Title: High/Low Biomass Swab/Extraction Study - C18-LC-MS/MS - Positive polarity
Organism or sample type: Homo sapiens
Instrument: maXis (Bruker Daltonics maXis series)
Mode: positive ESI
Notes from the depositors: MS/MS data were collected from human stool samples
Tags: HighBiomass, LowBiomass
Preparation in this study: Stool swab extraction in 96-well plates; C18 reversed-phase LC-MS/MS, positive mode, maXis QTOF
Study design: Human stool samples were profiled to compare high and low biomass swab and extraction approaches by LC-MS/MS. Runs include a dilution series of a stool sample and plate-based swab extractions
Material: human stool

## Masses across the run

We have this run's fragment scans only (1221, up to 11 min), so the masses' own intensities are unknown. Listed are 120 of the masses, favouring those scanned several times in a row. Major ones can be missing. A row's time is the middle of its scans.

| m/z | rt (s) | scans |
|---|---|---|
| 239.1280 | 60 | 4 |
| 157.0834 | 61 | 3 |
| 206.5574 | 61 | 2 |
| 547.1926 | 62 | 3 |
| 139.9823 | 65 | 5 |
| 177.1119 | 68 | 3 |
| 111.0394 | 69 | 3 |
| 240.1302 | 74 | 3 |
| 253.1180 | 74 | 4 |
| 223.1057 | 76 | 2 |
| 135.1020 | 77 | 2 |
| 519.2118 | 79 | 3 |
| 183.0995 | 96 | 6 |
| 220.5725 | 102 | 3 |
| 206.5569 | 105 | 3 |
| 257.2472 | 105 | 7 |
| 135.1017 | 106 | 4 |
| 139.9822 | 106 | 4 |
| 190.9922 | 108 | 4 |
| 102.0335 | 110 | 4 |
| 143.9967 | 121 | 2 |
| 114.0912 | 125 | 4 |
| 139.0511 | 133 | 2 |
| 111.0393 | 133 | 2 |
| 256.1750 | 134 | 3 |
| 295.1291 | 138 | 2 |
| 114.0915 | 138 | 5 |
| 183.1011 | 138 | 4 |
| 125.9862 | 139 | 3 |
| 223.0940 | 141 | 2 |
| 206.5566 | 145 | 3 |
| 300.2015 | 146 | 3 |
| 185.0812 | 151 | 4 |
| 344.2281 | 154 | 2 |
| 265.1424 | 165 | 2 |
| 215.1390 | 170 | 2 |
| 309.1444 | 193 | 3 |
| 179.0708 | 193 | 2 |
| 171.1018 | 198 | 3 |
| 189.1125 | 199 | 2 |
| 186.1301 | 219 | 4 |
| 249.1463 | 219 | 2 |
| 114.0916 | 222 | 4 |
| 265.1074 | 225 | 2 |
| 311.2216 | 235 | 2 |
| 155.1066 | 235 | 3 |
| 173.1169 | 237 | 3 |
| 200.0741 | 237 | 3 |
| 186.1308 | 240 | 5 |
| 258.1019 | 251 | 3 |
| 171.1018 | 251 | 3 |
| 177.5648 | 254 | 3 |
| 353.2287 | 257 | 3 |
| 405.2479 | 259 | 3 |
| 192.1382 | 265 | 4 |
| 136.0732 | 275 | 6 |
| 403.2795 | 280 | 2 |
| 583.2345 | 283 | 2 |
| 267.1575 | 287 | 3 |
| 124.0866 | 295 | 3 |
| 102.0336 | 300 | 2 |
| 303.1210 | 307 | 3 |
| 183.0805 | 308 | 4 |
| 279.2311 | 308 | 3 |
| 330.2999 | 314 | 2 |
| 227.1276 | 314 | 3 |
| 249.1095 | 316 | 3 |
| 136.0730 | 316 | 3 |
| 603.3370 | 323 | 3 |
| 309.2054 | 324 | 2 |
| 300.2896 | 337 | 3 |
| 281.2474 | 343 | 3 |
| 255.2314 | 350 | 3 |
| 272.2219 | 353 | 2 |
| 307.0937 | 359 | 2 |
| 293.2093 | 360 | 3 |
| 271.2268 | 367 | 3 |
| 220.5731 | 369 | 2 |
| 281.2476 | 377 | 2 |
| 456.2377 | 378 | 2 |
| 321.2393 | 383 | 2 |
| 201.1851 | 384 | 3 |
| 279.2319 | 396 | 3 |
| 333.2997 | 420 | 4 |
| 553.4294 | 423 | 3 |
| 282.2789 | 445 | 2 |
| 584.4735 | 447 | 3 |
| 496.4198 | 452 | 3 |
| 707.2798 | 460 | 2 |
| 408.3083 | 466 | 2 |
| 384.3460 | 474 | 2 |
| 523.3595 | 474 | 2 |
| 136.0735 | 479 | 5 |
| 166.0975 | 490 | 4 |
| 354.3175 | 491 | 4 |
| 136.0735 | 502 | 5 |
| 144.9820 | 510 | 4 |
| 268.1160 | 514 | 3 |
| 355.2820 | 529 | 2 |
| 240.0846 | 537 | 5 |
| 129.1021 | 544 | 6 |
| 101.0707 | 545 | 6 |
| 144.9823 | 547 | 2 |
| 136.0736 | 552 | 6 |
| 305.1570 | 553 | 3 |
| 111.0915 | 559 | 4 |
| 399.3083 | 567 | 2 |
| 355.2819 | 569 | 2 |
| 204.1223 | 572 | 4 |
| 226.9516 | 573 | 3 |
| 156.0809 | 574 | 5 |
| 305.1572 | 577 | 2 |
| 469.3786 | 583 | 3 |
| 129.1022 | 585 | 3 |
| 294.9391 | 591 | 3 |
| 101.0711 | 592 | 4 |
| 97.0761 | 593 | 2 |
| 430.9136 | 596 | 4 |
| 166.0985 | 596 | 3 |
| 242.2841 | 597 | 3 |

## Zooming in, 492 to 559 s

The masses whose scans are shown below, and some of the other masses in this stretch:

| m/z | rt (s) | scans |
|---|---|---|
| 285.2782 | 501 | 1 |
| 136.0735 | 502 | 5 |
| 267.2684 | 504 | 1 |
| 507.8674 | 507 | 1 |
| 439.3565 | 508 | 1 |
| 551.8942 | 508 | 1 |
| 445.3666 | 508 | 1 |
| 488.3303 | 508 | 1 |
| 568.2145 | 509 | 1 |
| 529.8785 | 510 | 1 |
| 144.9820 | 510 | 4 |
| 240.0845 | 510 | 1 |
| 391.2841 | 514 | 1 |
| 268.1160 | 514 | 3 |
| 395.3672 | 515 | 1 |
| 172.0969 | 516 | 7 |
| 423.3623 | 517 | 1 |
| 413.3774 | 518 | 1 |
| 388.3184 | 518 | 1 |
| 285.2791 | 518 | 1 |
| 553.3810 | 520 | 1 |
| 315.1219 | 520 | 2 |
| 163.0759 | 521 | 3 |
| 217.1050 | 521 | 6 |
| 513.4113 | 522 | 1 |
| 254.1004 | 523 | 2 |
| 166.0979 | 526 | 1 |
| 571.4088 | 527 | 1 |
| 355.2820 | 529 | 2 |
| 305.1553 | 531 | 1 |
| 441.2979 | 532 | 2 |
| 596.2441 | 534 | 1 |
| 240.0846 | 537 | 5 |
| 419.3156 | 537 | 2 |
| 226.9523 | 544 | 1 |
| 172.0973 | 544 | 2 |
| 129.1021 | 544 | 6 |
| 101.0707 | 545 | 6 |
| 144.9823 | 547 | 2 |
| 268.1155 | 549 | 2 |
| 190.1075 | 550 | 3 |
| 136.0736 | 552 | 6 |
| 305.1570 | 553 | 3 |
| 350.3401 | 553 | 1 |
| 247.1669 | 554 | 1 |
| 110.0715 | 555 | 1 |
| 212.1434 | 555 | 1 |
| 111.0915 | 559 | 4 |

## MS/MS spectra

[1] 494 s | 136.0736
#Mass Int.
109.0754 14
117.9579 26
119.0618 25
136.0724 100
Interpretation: Tentative composition C6H11NNaO+. This scan alone may not settle the call.

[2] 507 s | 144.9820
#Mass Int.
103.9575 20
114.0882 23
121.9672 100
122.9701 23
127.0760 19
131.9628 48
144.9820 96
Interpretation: Likely inorganic or metal-containing ion. (p = 0.80)

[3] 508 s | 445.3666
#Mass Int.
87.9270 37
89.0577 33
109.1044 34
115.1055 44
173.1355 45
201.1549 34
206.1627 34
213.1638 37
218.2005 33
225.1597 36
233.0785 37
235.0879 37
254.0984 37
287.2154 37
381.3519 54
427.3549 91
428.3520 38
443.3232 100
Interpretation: Composition C29H49O3+; not identified further. This scan alone may not settle the call. Some main peaks are unassigned, so the spectrum may be mixed.

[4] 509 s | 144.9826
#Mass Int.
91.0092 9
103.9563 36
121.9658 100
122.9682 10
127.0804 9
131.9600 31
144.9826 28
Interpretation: Reads as iron adduct ion (FeC3H7NO2+). This scan alone may not settle the call. (p = 0.93)

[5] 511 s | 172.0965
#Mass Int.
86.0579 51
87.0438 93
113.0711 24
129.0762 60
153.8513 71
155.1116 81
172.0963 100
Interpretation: Tentative composition C8H14NO3+. This scan alone may not settle the call.

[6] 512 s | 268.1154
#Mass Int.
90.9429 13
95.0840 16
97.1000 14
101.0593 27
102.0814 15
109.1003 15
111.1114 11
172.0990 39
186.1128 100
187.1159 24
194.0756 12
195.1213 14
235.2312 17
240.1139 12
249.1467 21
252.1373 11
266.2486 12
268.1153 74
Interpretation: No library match. No confident formula. By mass alone: 97.1000 C7H13+.

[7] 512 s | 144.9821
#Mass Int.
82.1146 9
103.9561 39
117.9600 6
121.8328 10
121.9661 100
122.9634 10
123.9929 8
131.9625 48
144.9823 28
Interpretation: Likely inorganic or metal-containing ion. (p = 0.80)

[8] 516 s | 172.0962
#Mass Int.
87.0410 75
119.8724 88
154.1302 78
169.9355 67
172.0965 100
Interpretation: Tentative composition C8H14NO3+. This scan alone may not settle the call.

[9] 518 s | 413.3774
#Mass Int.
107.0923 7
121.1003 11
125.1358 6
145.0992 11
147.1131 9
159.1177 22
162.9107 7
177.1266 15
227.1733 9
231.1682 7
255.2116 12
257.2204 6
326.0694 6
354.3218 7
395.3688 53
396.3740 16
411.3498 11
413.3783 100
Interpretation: Composition C29H49O+; not identified further.

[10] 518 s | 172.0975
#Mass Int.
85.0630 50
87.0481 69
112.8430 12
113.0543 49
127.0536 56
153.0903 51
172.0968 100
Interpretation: Tentative composition C8H14NO3+. This scan alone may not settle the call.

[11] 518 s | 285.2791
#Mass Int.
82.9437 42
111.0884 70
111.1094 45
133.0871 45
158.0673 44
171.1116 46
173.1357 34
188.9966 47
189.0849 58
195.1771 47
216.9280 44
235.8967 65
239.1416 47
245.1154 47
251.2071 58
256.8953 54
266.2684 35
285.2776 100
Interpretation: Tentative composition C18H37O2+. This scan alone may not settle the call. Some main peaks are unassigned, so the spectrum may be mixed.

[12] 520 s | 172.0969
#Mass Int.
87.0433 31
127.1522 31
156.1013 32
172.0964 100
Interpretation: Tentative composition C8H14NO3+.

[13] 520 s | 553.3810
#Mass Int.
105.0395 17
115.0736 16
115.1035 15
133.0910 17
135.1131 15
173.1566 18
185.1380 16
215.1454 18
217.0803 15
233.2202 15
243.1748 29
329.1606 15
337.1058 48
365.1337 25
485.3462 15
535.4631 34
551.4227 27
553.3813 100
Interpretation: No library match. No confident formula.

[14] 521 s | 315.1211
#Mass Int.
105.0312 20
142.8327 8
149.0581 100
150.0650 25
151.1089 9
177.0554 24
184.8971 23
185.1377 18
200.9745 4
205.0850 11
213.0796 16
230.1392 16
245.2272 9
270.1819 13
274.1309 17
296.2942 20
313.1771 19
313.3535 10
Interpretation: Tentative composition C18H19O5+. This scan alone may not settle the call. Some main peaks are unassigned, so the spectrum may be mixed.

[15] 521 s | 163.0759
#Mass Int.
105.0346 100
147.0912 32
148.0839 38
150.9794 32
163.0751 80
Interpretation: C10H11O2+; most likely C10H10O2 as [M+H]+. No structure assigned.

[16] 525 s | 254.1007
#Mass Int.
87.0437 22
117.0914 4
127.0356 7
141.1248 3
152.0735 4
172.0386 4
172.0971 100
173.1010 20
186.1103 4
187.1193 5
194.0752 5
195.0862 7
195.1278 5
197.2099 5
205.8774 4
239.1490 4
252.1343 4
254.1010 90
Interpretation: [M+Na]+ of C10H17NO5; best candidate, uncertain: 2-[acetyl(2-acetyloxyethyl)amino]ethyl acetate, CC(=O)OCCN(CCOC(C)=O)C(C)=O. (p = 0.57). Class: Carboxylic acids and derivatives.
Peak formulas, by exact mass: 87.0437: C4H7O2+ | 127.0356: C4H8NaO3+ | 172.0971: C8H14NO3+ | 254.1010: precursor
Structure candidates for C10H17NO5 [M+Na]+, most likely first: 0.57 2-[acetyl(2-acetyloxyethyl)amino]ethyl acetate, CC(=O)OCCN(CCOC(C)=O)C(C)=O | 0.43 something else

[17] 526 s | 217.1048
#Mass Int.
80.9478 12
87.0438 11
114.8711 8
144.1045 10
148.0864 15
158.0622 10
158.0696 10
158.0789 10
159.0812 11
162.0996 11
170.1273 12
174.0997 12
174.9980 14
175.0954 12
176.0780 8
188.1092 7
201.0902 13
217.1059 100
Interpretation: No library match. No confident formula. Mass differences fit C2H2O to 175.0954, HNCO to 174.0997. By mass alone: 87.0438 C4H7O2+.

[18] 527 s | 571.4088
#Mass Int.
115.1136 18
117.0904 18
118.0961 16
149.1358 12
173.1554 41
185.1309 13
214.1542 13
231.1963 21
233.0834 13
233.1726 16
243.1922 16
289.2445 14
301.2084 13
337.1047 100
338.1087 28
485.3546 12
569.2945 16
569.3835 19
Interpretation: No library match. No confident formula. By mass alone: 173.1554 C10H21O2+, 118.0961 C4H12N3O+.

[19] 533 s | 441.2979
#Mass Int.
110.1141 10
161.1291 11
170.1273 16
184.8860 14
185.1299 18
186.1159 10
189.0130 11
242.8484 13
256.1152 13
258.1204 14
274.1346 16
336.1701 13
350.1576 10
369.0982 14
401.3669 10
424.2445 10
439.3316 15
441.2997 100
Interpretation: Tentative composition C26H42NaO4+. Another ion of the same compound would help confirm this.

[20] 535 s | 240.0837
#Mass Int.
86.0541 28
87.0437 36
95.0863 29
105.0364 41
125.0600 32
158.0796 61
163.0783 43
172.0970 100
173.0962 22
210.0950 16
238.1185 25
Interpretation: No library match. No confident formula. By mass alone: 87.0437 C4H7O2+.

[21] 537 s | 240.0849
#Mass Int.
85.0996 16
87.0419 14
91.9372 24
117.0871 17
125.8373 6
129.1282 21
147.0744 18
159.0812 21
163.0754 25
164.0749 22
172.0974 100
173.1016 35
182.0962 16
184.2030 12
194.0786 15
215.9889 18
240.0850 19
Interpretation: Tentative composition C9H15NNaO5+. Another ion of the same compound would help confirm this. Some main peaks are unassigned, so the spectrum may be mixed.

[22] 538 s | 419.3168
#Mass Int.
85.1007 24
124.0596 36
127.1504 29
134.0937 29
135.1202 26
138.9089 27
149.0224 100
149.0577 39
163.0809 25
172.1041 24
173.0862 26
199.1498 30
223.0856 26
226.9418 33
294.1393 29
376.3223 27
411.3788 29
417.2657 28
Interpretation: Tentative composition C26H43O4+. Some main peaks are unassigned, so the spectrum may be mixed.

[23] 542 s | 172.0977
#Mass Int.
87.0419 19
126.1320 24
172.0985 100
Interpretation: Tentative composition C8H14NO3+. This scan alone may not settle the call.

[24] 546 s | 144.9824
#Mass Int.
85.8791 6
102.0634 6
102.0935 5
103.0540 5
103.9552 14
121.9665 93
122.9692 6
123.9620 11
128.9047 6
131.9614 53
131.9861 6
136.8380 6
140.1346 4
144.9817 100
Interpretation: Reads as iron adduct ion (FeC3H7NO2+). This scan alone may not settle the call. (p = 0.90)

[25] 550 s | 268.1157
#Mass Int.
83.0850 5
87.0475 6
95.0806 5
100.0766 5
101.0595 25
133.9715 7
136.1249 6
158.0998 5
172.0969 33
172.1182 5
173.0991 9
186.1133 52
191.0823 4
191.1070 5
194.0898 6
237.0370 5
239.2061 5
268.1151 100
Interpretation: C11H19NNaO5+; most likely C11H19NO5 as [M+Na]+. No structure assigned. (p = 0.90). Class: Carboxylic acids and derivatives. This scan alone may not settle the call.
Peak formulas, by exact mass: 83.0850: C6H11+ | 100.0766: C5H10NO+ | 101.0595: C5H9O2+ | 172.0969: C8H14NO3+ | 186.1133: C9H16NO3+ | 268.1151: precursor
Structure candidates for C11H19NO5 [M+Na]+, most likely first: 0.10 CCC(=O)OCCN(CCOC(C)=O)C(C)=O (in silico) | 0.08 2-[formyl(2-propanoyloxyethyl)amino]ethyl propanoate, CCC(=O)OCCN(C=O)CCOC(=O)CC | 0.82 something else

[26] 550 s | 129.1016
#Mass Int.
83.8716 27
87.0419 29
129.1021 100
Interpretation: Tentative composition C6H13N2O+. This scan alone may not settle the call.

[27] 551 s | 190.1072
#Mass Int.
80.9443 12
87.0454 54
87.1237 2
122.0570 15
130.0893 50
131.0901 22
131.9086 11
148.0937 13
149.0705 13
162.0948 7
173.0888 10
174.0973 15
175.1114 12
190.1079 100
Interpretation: Tentative composition C8H16NO4+.

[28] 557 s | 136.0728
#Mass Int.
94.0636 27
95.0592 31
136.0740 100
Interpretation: Tentative composition C6H11NNaO+. Another ion of the same compound would help confirm this.

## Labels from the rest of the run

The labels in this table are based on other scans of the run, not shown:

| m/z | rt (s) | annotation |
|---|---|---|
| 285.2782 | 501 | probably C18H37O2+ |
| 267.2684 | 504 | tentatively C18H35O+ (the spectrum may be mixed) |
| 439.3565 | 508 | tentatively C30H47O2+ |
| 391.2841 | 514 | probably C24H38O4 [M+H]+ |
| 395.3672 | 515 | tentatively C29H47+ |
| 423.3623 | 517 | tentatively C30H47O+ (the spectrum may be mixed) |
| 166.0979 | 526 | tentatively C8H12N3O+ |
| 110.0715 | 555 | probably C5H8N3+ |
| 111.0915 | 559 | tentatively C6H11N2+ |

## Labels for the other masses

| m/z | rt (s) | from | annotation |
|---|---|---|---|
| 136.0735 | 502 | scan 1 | tentatively C6H11NNaO+ |
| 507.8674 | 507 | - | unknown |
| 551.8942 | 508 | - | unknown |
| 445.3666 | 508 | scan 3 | probably C29H49O3+ (the spectrum may be mixed) |
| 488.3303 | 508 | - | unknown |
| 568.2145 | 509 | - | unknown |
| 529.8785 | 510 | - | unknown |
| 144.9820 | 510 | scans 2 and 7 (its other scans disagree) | probably an inorganic or metal-containing ion |
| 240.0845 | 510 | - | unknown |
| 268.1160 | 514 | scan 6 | unknown |
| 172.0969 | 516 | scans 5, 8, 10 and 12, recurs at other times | tentatively C8H14NO3+ (perhaps background, or a peak's tail) |
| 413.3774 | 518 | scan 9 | probably C29H49O+ |
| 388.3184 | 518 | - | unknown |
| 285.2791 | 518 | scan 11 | tentatively C18H37O2+ (the spectrum may be mixed) |
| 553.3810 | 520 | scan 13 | unknown |
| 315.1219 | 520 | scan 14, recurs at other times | tentatively C18H19O5+ (the spectrum may be mixed) (perhaps background, or a peak's tail) |
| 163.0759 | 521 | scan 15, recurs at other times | probably C10H10O2 [M+H]+ (perhaps background, or a peak's tail) |
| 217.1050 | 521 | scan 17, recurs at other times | unknown (perhaps background, or a peak's tail) |
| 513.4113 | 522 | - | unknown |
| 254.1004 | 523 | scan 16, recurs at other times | tentatively 2-[acetyl(2-acetyloxyethyl)amino]ethyl acetate, C10H17NO5 [M+Na]+, usually a lab contaminant (perhaps background, or a peak's tail) |
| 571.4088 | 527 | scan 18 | unknown |
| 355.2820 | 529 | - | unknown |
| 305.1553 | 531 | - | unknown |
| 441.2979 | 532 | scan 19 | tentatively C26H42NaO4+ |
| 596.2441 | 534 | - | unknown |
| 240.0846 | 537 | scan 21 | tentatively C9H15NNaO5+ (the spectrum may be mixed) |
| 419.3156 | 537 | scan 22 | tentatively C26H43O4+ (the spectrum may be mixed) |
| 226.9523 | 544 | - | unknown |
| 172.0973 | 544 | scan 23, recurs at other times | tentatively C8H14NO3+ (perhaps background, or a peak's tail) |
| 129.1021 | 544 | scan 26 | tentatively C6H13N2O+ |
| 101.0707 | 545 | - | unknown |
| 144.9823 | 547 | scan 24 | probably an iron adduct ion |
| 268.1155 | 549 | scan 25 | probably C11H19NO5 [M+Na]+ |
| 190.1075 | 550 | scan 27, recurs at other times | tentatively C8H16NO4+ (perhaps background, or a peak's tail) |
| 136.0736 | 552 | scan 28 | tentatively C6H11NNaO+ |
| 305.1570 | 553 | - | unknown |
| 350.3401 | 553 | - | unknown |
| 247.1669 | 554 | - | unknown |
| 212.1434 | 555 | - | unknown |